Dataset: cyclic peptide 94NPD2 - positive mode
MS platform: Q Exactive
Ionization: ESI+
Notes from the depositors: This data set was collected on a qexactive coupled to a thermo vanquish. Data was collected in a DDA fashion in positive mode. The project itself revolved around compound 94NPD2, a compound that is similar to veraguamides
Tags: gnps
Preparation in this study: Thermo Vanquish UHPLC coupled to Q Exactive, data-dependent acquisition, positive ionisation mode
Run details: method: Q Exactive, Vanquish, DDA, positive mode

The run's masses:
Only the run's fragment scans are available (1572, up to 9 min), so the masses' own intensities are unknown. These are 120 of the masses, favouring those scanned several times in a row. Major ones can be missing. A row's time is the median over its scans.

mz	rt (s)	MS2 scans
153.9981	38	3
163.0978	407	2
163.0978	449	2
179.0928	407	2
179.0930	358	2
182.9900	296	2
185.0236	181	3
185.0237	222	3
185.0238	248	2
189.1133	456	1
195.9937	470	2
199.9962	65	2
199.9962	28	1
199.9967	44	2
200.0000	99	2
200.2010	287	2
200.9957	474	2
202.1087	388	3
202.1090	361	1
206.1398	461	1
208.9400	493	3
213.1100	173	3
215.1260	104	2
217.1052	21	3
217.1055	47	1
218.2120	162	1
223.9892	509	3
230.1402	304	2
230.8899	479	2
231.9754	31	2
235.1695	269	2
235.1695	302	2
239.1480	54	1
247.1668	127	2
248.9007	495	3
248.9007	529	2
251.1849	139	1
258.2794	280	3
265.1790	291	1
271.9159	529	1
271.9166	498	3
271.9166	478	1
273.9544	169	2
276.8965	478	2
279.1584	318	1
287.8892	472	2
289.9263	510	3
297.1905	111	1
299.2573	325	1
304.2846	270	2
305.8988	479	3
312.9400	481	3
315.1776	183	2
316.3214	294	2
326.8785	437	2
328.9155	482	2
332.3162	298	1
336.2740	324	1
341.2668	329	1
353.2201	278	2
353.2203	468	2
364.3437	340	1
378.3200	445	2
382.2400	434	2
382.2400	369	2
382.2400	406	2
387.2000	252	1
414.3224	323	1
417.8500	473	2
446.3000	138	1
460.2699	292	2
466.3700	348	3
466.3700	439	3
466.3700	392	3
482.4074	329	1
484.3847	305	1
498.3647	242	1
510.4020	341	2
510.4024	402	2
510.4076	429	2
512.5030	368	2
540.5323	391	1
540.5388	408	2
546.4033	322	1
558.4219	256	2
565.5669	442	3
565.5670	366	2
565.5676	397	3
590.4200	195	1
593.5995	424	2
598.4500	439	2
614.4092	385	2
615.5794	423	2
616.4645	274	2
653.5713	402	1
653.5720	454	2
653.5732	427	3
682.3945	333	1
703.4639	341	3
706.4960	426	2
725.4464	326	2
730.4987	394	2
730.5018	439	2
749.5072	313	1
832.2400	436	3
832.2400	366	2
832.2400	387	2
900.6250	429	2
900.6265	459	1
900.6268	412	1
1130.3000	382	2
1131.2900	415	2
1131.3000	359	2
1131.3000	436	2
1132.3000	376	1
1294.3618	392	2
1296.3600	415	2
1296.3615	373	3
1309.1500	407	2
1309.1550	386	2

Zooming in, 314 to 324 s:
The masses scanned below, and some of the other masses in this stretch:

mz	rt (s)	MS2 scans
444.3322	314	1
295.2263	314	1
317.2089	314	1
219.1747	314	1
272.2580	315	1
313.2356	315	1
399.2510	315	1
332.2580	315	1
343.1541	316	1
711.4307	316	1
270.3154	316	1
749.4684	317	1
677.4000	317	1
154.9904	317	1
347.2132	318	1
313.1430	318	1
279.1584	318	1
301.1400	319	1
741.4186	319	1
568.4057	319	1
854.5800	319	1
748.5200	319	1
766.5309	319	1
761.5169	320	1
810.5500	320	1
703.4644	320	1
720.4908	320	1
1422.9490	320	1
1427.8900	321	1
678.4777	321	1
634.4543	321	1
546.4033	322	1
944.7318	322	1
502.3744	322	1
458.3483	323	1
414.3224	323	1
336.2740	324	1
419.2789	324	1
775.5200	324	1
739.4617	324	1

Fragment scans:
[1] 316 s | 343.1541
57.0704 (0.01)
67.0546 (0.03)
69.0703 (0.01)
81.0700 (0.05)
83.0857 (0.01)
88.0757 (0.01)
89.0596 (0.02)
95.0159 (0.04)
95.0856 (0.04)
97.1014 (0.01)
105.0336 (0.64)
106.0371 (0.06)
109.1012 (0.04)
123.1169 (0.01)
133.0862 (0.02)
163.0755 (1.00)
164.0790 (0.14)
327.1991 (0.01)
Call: [M+H]+ of C20H22O5; best candidate, uncertain: Di(propylene glycol) dibenzoate, CC(COCC(C)OC(=O)c1ccccc1)OC(=O)c1ccccc1. (p = 0.60).
Peak assignments: m/z 163.0755 C10H11O2+ loss of C10H12O3 | m/z 105.0336 C7H5O+ | m/z 81.0700 C6H9+
Possible structures for C20H22O5 [M+H]+ (probability): Di(propylene glycol) dibenzoate, CC(COCC(C)OC(=O)c1ccccc1)OC(=O)c1ccccc1 0.60 | 2-(2-benzoyloxypropoxy)propyl benzoate, CC(COC(=O)c1ccccc1)OCC(C)OC(=O)c1ccccc1 0.11 | 3-(3-benzoyloxypropoxy)propyl benzoate, O=C(OCCCOCCCOC(=O)c1ccccc1)c1ccccc1 0.10 | 2-(1-benzoyloxypropan-2-yloxy)propyl benzoate, CC(COC(=O)c1ccccc1)OC(C)COC(=O)c1ccccc1 0.09 | something else 0.10

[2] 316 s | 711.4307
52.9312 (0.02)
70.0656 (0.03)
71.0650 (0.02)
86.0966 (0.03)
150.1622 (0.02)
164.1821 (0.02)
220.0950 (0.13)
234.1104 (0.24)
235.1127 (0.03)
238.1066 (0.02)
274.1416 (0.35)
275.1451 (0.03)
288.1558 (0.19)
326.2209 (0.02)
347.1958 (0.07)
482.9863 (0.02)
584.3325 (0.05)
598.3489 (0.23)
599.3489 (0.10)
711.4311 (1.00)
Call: Likely formula C37H60N4O8 ([M+Na]+, ion C37H60N4NaO8+). (p = 0.90). Likely class: Peptidomimetics.
Peak assignments: m/z 711.4311 C37H60N4NaO8+ precursor | m/z 86.0966 C5H12N+ | m/z 70.0656 C4H8N+
Possible structures for C37H60N4O8 [M+Na]+ (probability): Veraguamide C, C#CCCCC1OC(=O)C(C(C)C)N(C)C(=O)C2CCCN2C(=O)C(C(C)CC)OC(=O)C(C(C)C)N(C)C(=O)C(C(C)C)NC(=O)C1C 0.21 | something else 0.79

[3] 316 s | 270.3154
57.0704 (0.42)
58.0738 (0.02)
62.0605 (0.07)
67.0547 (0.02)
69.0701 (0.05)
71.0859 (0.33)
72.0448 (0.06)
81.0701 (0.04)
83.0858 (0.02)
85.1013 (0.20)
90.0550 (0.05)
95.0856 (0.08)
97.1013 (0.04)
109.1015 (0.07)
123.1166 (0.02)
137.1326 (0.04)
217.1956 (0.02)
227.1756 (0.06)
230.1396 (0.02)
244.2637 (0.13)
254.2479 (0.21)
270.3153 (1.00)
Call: The ion is C18H40N+. (p = 0.95).
Peak assignments: m/z 270.3153 C18H40N+ precursor | m/z 97.1013 C7H13+ | m/z 85.1013 C6H13+ loss of C12H27N | m/z 83.0858 C6H11+ | m/z 71.0859 C5H11+ loss of C13H29N | m/z 69.0701 C5H9+ | m/z 57.0704 C4H9+

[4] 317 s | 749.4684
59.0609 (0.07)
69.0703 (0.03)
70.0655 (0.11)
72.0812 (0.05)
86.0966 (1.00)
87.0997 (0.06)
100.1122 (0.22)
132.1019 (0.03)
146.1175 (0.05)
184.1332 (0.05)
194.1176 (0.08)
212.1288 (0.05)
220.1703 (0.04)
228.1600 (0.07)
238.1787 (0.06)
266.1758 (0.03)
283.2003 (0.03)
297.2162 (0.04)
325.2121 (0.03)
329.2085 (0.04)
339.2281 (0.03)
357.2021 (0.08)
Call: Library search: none. No confident formula. Small ions: 100.1122 C6H14N+, 86.0966 C5H12N+, 70.0655 C4H8N+, 59.0609 C2H7N2+.

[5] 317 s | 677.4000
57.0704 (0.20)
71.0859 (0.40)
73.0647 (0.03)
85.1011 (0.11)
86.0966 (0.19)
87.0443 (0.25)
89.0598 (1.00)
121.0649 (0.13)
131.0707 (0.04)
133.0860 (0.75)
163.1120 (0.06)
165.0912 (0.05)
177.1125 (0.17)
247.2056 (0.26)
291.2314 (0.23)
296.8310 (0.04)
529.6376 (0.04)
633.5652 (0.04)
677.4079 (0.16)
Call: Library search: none. No confident formula. Small ions: 89.0598 C4H9O2+, 87.0443 C4H7O2+, 86.0966 C5H12N+, 85.1011 C6H13+, 71.0859 C5H11+, 57.0704 C4H9+.

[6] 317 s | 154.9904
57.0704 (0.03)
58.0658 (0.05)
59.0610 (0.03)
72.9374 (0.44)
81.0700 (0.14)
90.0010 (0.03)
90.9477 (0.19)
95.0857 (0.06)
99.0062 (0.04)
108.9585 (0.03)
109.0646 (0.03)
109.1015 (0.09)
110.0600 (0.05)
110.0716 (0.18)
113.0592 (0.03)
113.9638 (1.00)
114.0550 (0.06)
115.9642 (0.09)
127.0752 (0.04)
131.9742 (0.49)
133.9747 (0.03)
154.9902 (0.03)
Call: Likely iron adduct ion: FeC4H7N2O+. (p = 0.96)

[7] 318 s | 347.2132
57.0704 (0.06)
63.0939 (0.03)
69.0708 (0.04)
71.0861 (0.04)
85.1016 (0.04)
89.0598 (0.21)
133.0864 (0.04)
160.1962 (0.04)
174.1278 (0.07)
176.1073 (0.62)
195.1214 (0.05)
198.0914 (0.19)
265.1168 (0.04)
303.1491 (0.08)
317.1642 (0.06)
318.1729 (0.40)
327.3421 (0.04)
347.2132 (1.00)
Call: Likely formula C23H26N2O ([M+H]+, ion C23H27N2O+). (p = 0.94).
Peak assignments: m/z 347.2132 C23H27N2O+ precursor | m/z 317.1642 C21H21N2O+ loss of C2H6 | m/z 303.1491 C20H19N2O+ loss of C3H8 | m/z 198.0914 C13H12NO+ loss of C10H15N | m/z 176.1073 C11H14NO+ loss of C12H13N | m/z 174.1278 C12H16N+ loss of C11H11NO | m/z 85.1016 C6H13+ | m/z 71.0861 C5H11+ | m/z 69.0708 C5H9+ | m/z 57.0704 C4H9+

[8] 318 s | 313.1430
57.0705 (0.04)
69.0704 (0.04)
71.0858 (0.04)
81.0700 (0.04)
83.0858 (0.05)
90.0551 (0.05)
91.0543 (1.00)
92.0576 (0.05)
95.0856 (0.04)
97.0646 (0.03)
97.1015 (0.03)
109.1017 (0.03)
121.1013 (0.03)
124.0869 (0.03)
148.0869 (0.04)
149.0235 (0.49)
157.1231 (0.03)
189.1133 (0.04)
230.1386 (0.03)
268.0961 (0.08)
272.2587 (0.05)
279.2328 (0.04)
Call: Likely Benzyl butyl phthalate, CCCCOC(=O)c1ccccc1C(=O)OCc1ccccc1 or a close isomer (C19H20O4, [M+H]+). (p = 0.89).
Peak assignments: m/z 149.0235 C8H5O3+ loss of C11H16O | m/z 95.0856 C7H11+ | m/z 91.0543 C7H7+ | m/z 83.0858 C6H11+ | m/z 71.0858 C5H11+ | m/z 69.0704 C5H9+ | m/z 57.0705 C4H9+

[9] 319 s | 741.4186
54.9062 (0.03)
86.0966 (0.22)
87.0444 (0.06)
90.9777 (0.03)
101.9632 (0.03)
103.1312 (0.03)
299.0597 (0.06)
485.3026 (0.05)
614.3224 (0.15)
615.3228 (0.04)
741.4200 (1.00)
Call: Likely formula C38H62N4O8 ([M+K]+, ion C38H62KN4O8+). (p = 0.86). Likely class: Peptidomimetics. This ion alone may not settle the call.
Peak assignments: m/z 741.4200 C38H62KN4O8+ precursor | m/z 87.0444 C4H7O2+ | m/z 86.0966 C5H12N+

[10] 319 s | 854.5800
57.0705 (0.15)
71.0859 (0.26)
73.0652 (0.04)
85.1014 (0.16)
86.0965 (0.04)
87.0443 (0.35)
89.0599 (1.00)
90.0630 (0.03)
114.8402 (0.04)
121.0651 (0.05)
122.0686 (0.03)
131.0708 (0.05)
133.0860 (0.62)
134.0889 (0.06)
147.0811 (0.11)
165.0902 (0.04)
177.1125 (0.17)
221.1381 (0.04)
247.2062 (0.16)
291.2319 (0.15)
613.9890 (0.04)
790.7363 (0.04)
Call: Tentatively CCCCCCCCCc1ccc(OCCOCCOCCOCCOCCOCCOCCOCCOCCOCCOCCOCCOCCOCCO)cc1 or a related isomer (C43H80O15, [M+NH4]+). (p = 0.52).
Peak assignments: m/z 291.2319 C19H31O2+ | m/z 247.2062 C17H27O+ | m/z 177.1125 C8H17O4+ | m/z 147.0811 C10H11O+ | m/z 133.0860 C6H13O3+ | m/z 131.0708 C6H11O3+ | m/z 121.0651 C8H9O+ | m/z 89.0599 C4H9O2+ | m/z 87.0443 C4H7O2+ | m/z 85.1014 C6H13+ | m/z 71.0859 C5H11+ | m/z 57.0705 C4H9+
Possible structures for C43H80O15 [M+NH4]+ (probability): CCCCCCCCCc1ccc(OCCOCCOCCOCCOCCOCCOCCOCCOCCOCCOCCOCCOCCOCCO)cc1 0.33 | CCC(C)CCC(CC)c1ccc(OCCOCCOCCOCCOCCOCCOCCOCCOCCOCCOCCOCCOCCOCCO)cc1 0.06 | CCCCCCC(C)(C)c1ccc(OCCOCCOCCOCCOCCOCCOCCOCCOCCOCCOCCOCCOCCOCCO)cc1 0.04 | something else 0.57

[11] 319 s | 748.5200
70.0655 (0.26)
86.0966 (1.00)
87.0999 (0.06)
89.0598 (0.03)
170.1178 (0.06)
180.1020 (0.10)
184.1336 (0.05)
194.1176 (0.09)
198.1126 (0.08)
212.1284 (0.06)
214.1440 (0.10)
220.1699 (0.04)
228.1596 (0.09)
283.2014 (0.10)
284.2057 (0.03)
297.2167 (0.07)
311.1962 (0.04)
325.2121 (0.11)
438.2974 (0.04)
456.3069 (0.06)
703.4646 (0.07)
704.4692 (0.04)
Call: Likely formula C40H66N4O8 ([M+NH4]+, ion C40H70N5O8+). (p = 0.71).
Peak assignments: m/z 703.4646 C38H63N4O8+ loss of C2H7N | m/z 325.2121 C17H29N2O4+ | m/z 311.1962 C16H27N2O4+ | m/z 297.2167 C16H29N2O3+ | m/z 283.2014 C15H27N2O3+ | m/z 228.1596 C12H22NO3+ | m/z 220.1699 C14H22NO+ | m/z 214.1440 C11H20NO3+ | m/z 212.1284 C11H18NO3+ | m/z 198.1126 C10H16NO3+ | m/z 194.1176 C11H16NO2+ | m/z 184.1336 C10H18NO2+ | m/z 180.1020 C10H14NO2+ | m/z 170.1178 C9H16NO2+ | m/z 86.0966 C5H12N+ | m/z 70.0655 C4H8N+

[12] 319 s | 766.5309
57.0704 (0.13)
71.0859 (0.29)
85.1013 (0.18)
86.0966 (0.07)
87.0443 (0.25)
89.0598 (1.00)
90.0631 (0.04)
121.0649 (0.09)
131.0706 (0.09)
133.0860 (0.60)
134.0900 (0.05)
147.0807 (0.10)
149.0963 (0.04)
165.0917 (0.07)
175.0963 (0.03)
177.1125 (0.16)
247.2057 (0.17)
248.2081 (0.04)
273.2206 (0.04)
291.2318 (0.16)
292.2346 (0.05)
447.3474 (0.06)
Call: Tentatively CCCCCCCCCc1ccc(OCCOCCOCCOCCOCCOCCOCCOCCOCCOCCOCCOCCO)cc1 or a related isomer (C39H72O13, [M+NH4]+). (p = 0.52).
Peak assignments: m/z 291.2318 C19H31O2+ | m/z 247.2057 C17H27O+ | m/z 177.1125 C8H17O4+ | m/z 165.0917 C10H13O2+ | m/z 149.0963 C10H13O+ | m/z 147.0807 C10H11O+ | m/z 133.0860 C6H13O3+ | m/z 131.0706 C6H11O3+ | m/z 121.0649 C8H9O+ | m/z 89.0598 C4H9O2+ | m/z 87.0443 C4H7O2+ | m/z 85.1013 C6H13+ | m/z 71.0859 C5H11+ | m/z 57.0704 C4H9+
Possible structures for C39H72O13 [M+NH4]+ (probability): CCCCCCCCCc1ccc(OCCOCCOCCOCCOCCOCCOCCOCCOCCOCCOCCOCCO)cc1 0.33 | CCCCCCC(C)(C)c1ccc(OCCOCCOCCOCCOCCOCCOCCOCCOCCOCCOCCOCCO)cc1 0.04 | something else 0.63

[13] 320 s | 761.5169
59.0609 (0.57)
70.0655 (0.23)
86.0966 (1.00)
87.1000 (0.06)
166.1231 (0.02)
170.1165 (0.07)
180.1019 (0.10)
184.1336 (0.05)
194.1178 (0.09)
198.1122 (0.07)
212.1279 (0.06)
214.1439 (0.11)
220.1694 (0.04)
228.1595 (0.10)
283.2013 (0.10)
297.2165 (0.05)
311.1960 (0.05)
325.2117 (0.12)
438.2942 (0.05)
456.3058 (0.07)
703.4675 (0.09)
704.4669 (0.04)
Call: Ion formula probably C40H69N6O8+. This ion alone may not settle the call. (p = 0.81).
Peak assignments: m/z 703.4675 C38H63N4O8+ loss of C2H6N2 | m/z 283.2013 C15H27N2O3+ | m/z 228.1595 C12H22NO3+ | m/z 214.1439 C11H20NO3+ | m/z 212.1279 C11H18NO3+ | m/z 198.1122 C10H16NO3+ | m/z 194.1178 C11H16NO2+ | m/z 184.1336 C10H18NO2+ | m/z 180.1019 C10H14NO2+ | m/z 86.0966 C5H12N+ | m/z 70.0655 C4H8N+ | m/z 59.0609 C2H7N2+

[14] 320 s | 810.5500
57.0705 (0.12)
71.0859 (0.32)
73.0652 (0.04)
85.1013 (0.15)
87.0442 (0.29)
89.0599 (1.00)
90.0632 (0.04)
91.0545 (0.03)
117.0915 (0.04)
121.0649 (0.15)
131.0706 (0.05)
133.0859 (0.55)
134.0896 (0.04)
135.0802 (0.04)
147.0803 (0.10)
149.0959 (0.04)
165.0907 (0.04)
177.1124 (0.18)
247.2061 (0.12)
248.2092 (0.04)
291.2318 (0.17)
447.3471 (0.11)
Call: Tentatively CCCCCCCCCc1ccc(OCCOCCOCCOCCOCCOCCOCCOCCOCCOCCOCCOCCOCCO)cc1 or a related isomer (C41H76O14, [M+NH4]+). (p = 0.52).
Peak assignments: m/z 291.2318 C19H31O2+ | m/z 247.2061 C17H27O+ | m/z 177.1124 C8H17O4+ | m/z 149.0959 C10H13O+ | m/z 147.0803 C10H11O+ | m/z 133.0859 C6H13O3+ | m/z 131.0706 C6H11O3+ | m/z 121.0649 C8H9O+ | m/z 89.0599 C4H9O2+ | m/z 87.0442 C4H7O2+ | m/z 85.1013 C6H13+ | m/z 71.0859 C5H11+ | m/z 57.0705 C4H9+
Possible structures for C41H76O14 [M+NH4]+ (probability): CCCCCCCCCc1ccc(OCCOCCOCCOCCOCCOCCOCCOCCOCCOCCOCCOCCOCCO)cc1 0.23 | CCCCCCC(C)(C)c1ccc(OCCOCCOCCOCCOCCOCCOCCOCCOCCOCCOCCOCCOCCO)cc1 0.05 | CCC(C)CCC(CC)c1ccc(OCCOCCOCCOCCOCCOCCOCCOCCOCCOCCOCCOCCOCCO)cc1 0.05 | CCCCCC(C)(CC)c1ccc(OCCOCCOCCOCCOCCOCCOCCOCCOCCOCCOCCOCCOCCO)cc1 0.03 | something else 0.64

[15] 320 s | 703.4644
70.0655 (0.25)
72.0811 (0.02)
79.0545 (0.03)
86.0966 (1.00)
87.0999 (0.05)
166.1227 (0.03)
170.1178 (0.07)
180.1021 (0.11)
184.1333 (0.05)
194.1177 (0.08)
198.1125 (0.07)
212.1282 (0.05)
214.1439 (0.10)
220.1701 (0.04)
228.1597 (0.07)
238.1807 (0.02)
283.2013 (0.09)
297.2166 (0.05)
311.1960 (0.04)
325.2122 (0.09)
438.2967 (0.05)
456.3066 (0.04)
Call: Elutes with scan 9, and together they fit one molecule, C38H62N4O8, as [M+K]+ there and [M+H]+ here. Tentatively C#CCCCC1OC(=O)C(C(C)CC)N(C)C(=O)C2CCCN2C(=O)C(C(C)C)OC(=O)C(C(C)CC)N(C)C(=O)C(C(C)C)NC(=O)C1C or a related isomer (C38H62N4O8, [M+H]+). (p = 0.51).
Peak assignments: m/z 325.2122 C17H29N2O4+ | m/z 297.2166 C16H29N2O3+ | m/z 283.2013 C15H27N2O3+ | m/z 228.1597 C12H22NO3+ | m/z 220.1701 C14H22NO+ | m/z 214.1439 C11H20NO3+ | m/z 212.1282 C11H18NO3+ | m/z 198.1125 C10H16NO3+ | m/z 194.1177 C11H16NO2+ | m/z 184.1333 C10H18NO2+ | m/z 180.1021 C10H14NO2+ | m/z 170.1178 C9H16NO2+ | m/z 86.0966 C5H12N+ | m/z 70.0655 C4H8N+

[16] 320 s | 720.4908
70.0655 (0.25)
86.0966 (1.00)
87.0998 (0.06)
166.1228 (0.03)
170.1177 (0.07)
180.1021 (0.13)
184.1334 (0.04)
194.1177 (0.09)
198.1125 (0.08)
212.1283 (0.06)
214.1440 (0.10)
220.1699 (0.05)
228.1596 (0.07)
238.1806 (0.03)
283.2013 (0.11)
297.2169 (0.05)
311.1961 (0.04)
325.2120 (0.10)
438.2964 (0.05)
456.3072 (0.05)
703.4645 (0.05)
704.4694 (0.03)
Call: Appears at about the same time as scan 15, and together they fit one molecule, C38H62N4O8, as [M+H]+ there and [M+NH4]+ here. So this ion is probably C38H66N5O8+.
Peak assignments: m/z 703.4645 C38H63N4O8+ loss of NH3 | m/z 325.2120 C17H29N2O4+ | m/z 311.1961 C16H27N2O4+ | m/z 297.2169 C16H29N2O3+ | m/z 283.2013 C15H27N2O3+ | m/z 228.1596 C12H22NO3+ | m/z 220.1699 C14H22NO+ | m/z 214.1440 C11H20NO3+ | m/z 212.1283 C11H18NO3+ | m/z 198.1125 C10H16NO3+ | m/z 194.1177 C11H16NO2+ | m/z 184.1334 C10H18NO2+ | m/z 180.1021 C10H14NO2+ | m/z 170.1177 C9H16NO2+ | m/z 86.0966 C5H12N+ | m/z 70.0655 C4H8N+

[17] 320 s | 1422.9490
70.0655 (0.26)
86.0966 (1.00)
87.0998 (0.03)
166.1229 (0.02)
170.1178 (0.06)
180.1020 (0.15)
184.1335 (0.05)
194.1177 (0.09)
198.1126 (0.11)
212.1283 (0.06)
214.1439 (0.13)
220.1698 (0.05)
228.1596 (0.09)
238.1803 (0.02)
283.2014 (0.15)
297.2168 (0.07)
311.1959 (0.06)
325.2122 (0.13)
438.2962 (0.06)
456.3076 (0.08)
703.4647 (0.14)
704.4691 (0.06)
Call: Elutes with scan 15, and together they fit one molecule, C38H62N4O8, as [M+H]+ there and [2M+NH4]+ here. Tentatively C#CCCCC1OC(=O)C(C(C)CC)N(C)C(=O)C2CCCN2C(=O)C(C(C)C)OC(=O)C(C(C)CC)N(C)C(=O)C(C(C)C)NC(=O)C1C or a related isomer (C38H62N4O8, [2M+NH4]+). This ion alone may not settle the call. (p = 0.50).
Peak assignments: m/z 228.1596 C12H22NO3+ | m/z 220.1698 C14H22NO+ | m/z 214.1439 C11H20NO3+ | m/z 212.1283 C11H18NO3+ | m/z 198.1126 C10H16NO3+ | m/z 194.1177 C11H16NO2+ | m/z 184.1335 C10H18NO2+ | m/z 180.1020 C10H14NO2+ | m/z 170.1178 C9H16NO2+ | m/z 86.0966 C5H12N+ | m/z 70.0655 C4H8N+

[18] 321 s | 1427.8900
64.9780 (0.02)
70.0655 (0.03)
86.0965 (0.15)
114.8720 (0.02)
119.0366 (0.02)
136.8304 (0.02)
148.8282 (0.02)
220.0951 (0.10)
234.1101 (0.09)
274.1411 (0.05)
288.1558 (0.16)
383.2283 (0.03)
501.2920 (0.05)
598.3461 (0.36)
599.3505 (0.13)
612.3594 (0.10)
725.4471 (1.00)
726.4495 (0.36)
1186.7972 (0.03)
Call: Comes out with scan 9, and together they fit one molecule, C38H62N4O8, as [M+K]+ there and [2M+Na]+ here. The ion is then C76H124N8NaO16+.

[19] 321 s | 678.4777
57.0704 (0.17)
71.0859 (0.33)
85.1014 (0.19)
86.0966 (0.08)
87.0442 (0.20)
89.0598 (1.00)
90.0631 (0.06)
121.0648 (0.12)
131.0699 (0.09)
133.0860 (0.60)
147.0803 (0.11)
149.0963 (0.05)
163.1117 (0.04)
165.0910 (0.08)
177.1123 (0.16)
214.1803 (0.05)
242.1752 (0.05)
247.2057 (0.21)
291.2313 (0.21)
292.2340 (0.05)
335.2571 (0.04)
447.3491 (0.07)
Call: Tentatively CCCCCCCCCc1ccc(OCCOCCOCCOCCOCCOCCOCCOCCOCCOCCO)cc1 or a related isomer (C35H64O11, [M+NH4]+). (p = 0.52).
Peak assignments: m/z 335.2571 C21H35O3+ | m/z 291.2313 C19H31O2+ | m/z 247.2057 C17H27O+ | m/z 242.1752 C13H24NO3+ | m/z 214.1803 C12H24NO2+ | m/z 177.1123 C8H17O4+ | m/z 165.0910 C10H13O2+ | m/z 163.1117 C11H15O+ | m/z 149.0963 C10H13O+ | m/z 147.0803 C10H11O+ | m/z 133.0860 C6H13O3+ | m/z 131.0699 C6H11O3+ | m/z 121.0648 C8H9O+ | m/z 89.0598 C4H9O2+ | m/z 87.0442 C4H7O2+ | m/z 85.1014 C6H13+ | m/z 71.0859 C5H11+ | m/z 57.0704 C4H9+
Possible structures for C35H64O11 [M+NH4]+ (probability): CCCCCCCCCc1ccc(OCCOCCOCCOCCOCCOCCOCCOCCOCCOCCO)cc1 0.17 | CCCCCCC(C)(C)c1ccc(OCCOCCOCCOCCOCCOCCOCCOCCOCCOCCO)cc1 0.14 | CC(C)CC(C)CC(C)c1ccc(OCCOCCOCCOCCOCCOCCOCCOCCOCCOCCO)cc1 0.06 | something else 0.63

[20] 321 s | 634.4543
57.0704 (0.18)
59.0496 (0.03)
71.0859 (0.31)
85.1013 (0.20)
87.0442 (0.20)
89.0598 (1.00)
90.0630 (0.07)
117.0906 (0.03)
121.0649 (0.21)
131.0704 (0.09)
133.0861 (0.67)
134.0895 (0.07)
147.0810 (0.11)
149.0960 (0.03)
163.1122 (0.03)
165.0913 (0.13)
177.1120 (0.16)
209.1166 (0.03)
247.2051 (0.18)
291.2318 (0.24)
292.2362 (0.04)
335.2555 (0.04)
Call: Putatively Nonoxynol-9 (C33H60O10, [M+NH4]+): CCCCCCCCCc1ccc(OCCOCCOCCOCCOCCOCCOCCOCCOCCO)cc1.
Peak assignments: m/z 335.2555 C21H35O3+ (piece *CCOCCOCCOc1ccc(CCCCCCCCC)cc1) | m/z 291.2318 C19H31O2+ (piece *CCOCCOc1ccc(CCCCCCCCC)cc1) | m/z 247.2051 C17H27O+ (piece *CCOc1ccc(CCCCCCCCC)cc1) | m/z 209.1166 C12H17O3+ | m/z 177.1120 C8H17O4+ (piece *CCOCCOCCOCCO) | m/z 165.0913 C10H13O2+ | m/z 163.1122 C11H15O+ | m/z 149.0960 C10H13O+ | m/z 147.0810 C10H11O+ | m/z 133.0861 C6H13O3+ (piece *CCOCCOCCO) | m/z 131.0704 C6H11O3+ | m/z 121.0649 C8H9O+ | m/z 89.0598 C4H9O2+ (piece *CCOCCO) | m/z 87.0442 C4H7O2+ | m/z 85.1013 C6H13+ (piece *CCCCCC) | m/z 71.0859 C5H11+ (piece *CCCCC) | m/z 57.0704 C4H9+ (piece *CCCC)

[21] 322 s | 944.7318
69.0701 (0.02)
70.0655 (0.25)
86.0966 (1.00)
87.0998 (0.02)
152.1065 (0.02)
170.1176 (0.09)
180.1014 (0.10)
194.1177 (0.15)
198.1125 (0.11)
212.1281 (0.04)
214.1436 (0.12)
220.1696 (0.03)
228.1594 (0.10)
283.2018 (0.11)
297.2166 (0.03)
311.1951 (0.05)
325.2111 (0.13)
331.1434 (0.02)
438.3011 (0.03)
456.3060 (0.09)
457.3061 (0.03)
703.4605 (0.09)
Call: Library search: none. No confident formula. Small ions: 86.0966 C5H12N+, 70.0655 C4H8N+.

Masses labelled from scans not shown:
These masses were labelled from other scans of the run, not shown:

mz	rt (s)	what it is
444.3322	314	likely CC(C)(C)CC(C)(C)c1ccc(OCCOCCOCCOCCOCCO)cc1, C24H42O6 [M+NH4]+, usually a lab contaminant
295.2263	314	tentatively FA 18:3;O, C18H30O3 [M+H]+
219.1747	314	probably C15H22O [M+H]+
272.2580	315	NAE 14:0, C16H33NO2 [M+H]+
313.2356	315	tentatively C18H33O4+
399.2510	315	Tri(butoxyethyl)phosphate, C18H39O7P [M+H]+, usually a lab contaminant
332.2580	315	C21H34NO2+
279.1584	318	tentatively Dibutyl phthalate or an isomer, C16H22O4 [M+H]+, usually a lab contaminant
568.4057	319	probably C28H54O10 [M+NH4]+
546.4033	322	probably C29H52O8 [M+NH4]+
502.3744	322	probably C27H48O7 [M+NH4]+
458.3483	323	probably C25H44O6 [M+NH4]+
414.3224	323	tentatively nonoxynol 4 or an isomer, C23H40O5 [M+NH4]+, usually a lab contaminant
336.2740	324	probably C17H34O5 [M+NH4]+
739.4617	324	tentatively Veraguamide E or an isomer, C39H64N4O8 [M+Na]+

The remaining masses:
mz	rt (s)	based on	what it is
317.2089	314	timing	probably [M+Na]+ of the molecule that gives 295.2263 (tentatively FA 18:3;O)
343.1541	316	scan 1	tentatively Di(propylene glycol) dibenzoate, C20H22O5 [M+H]+, usually a lab contaminant
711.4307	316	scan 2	probably C37H60N4O8 [M+Na]+
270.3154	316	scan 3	C18H40N+
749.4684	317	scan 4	not assigned
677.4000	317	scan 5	not assigned
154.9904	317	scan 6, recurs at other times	probably an iron adduct ion (perhaps background, or a peak's tail)
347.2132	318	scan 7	probably C23H26N2O [M+H]+
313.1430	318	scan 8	likely Benzyl butyl phthalate or an isomer, C19H20O4 [M+H]+, usually a lab contaminant
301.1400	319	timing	probably [M+Na]+ of the molecule that gives 279.1584 (tentatively Dibutyl phthalate or an isomer), usually a lab contaminant
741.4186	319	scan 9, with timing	probably [M+K]+ of the molecule that gives 703.4644 (C38H62N4O8)
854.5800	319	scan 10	tentatively CCCCCCCCCc1ccc(OCCOCCOCCOCCOCCOCCOCCOCCOCCOCCOCCOCCOCCOCCO)cc1 or an isomer, C43H80O15 [M+NH4]+, usually a lab contaminant
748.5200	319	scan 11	probably C40H66N4O8 [M+NH4]+
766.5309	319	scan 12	tentatively CCCCCCCCCc1ccc(OCCOCCOCCOCCOCCOCCOCCOCCOCCOCCOCCOCCO)cc1 or an isomer, C39H72O13 [M+NH4]+, usually a lab contaminant
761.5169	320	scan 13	tentatively C40H69N6O8+
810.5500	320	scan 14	tentatively CCCCCCCCCc1ccc(OCCOCCOCCOCCOCCOCCOCCOCCOCCOCCOCCOCCOCCO)cc1 or an isomer, C41H76O14 [M+NH4]+, usually a lab contaminant
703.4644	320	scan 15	tentatively C#CCCCC1OC(=O)C(C(C)CC)N(C)C(=O)C2CCCN2C(=O)C(C(C)C)OC(=O)C(C(C)CC)N(C)C(=O)C(C(C)C)NC(=O)C1C or an isomer, C38H62N4O8 [M+H]+
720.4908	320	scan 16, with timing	probably [M+NH4]+ of the molecule that gives 703.4644 (C38H62N4O8)
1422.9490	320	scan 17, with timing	probably [2M+NH4]+ of the molecule that gives 703.4644 (C38H62N4O8)
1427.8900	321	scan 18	probably C76H124N8NaO16+ (the spectrum may be mixed)
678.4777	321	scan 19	tentatively CCCCCCCCCc1ccc(OCCOCCOCCOCCOCCOCCOCCOCCOCCOCCO)cc1 or an isomer, C35H64O11 [M+NH4]+, usually a lab contaminant
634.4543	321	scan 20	putatively Nonoxynol-9, C33H60O10 [M+NH4]+, usually a lab contaminant
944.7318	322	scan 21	not assigned
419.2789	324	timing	probably [M+Na]+ of the molecule that gives 414.3224 (tentatively nonoxynol 4 or an isomer), usually a lab contaminant
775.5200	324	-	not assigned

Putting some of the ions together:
- At 314 s, 2 masses probably come from one molecule, tentatively FA 18:3;O (C18H30O3): 295.2263 [M+H]+ and 317.2089 [M+Na]+.
- At 318 s, 2 masses probably come from one molecule, tentatively Dibutyl phthalate or an isomer (C16H22O4), usually a lab contaminant: 279.1584 [M+H]+ and 301.1400 [M+Na]+.
- At 320 s, 4 masses probably come from one molecule, tentatively C#CCCCC1OC(=O)C(C(C)CC)N(C)C(=O)C2CCCN2C(=O)C(C(C)C)OC(=O)C(C(C)CC)N(C)C(=O)C(C(C)C)NC(=O)C1C or an isomer (C38H62N4O8): 703.4644 [M+H]+, 720.4908 [M+NH4]+, 741.4186 [M+K]+ and 1422.9490 [2M+NH4]+.
- At 323 s, 2 masses probably come from one molecule, tentatively nonoxynol 4 or an isomer (C23H40O5), usually a lab contaminant: 414.3224 [M+NH4]+ and 419.2789 [M+Na]+.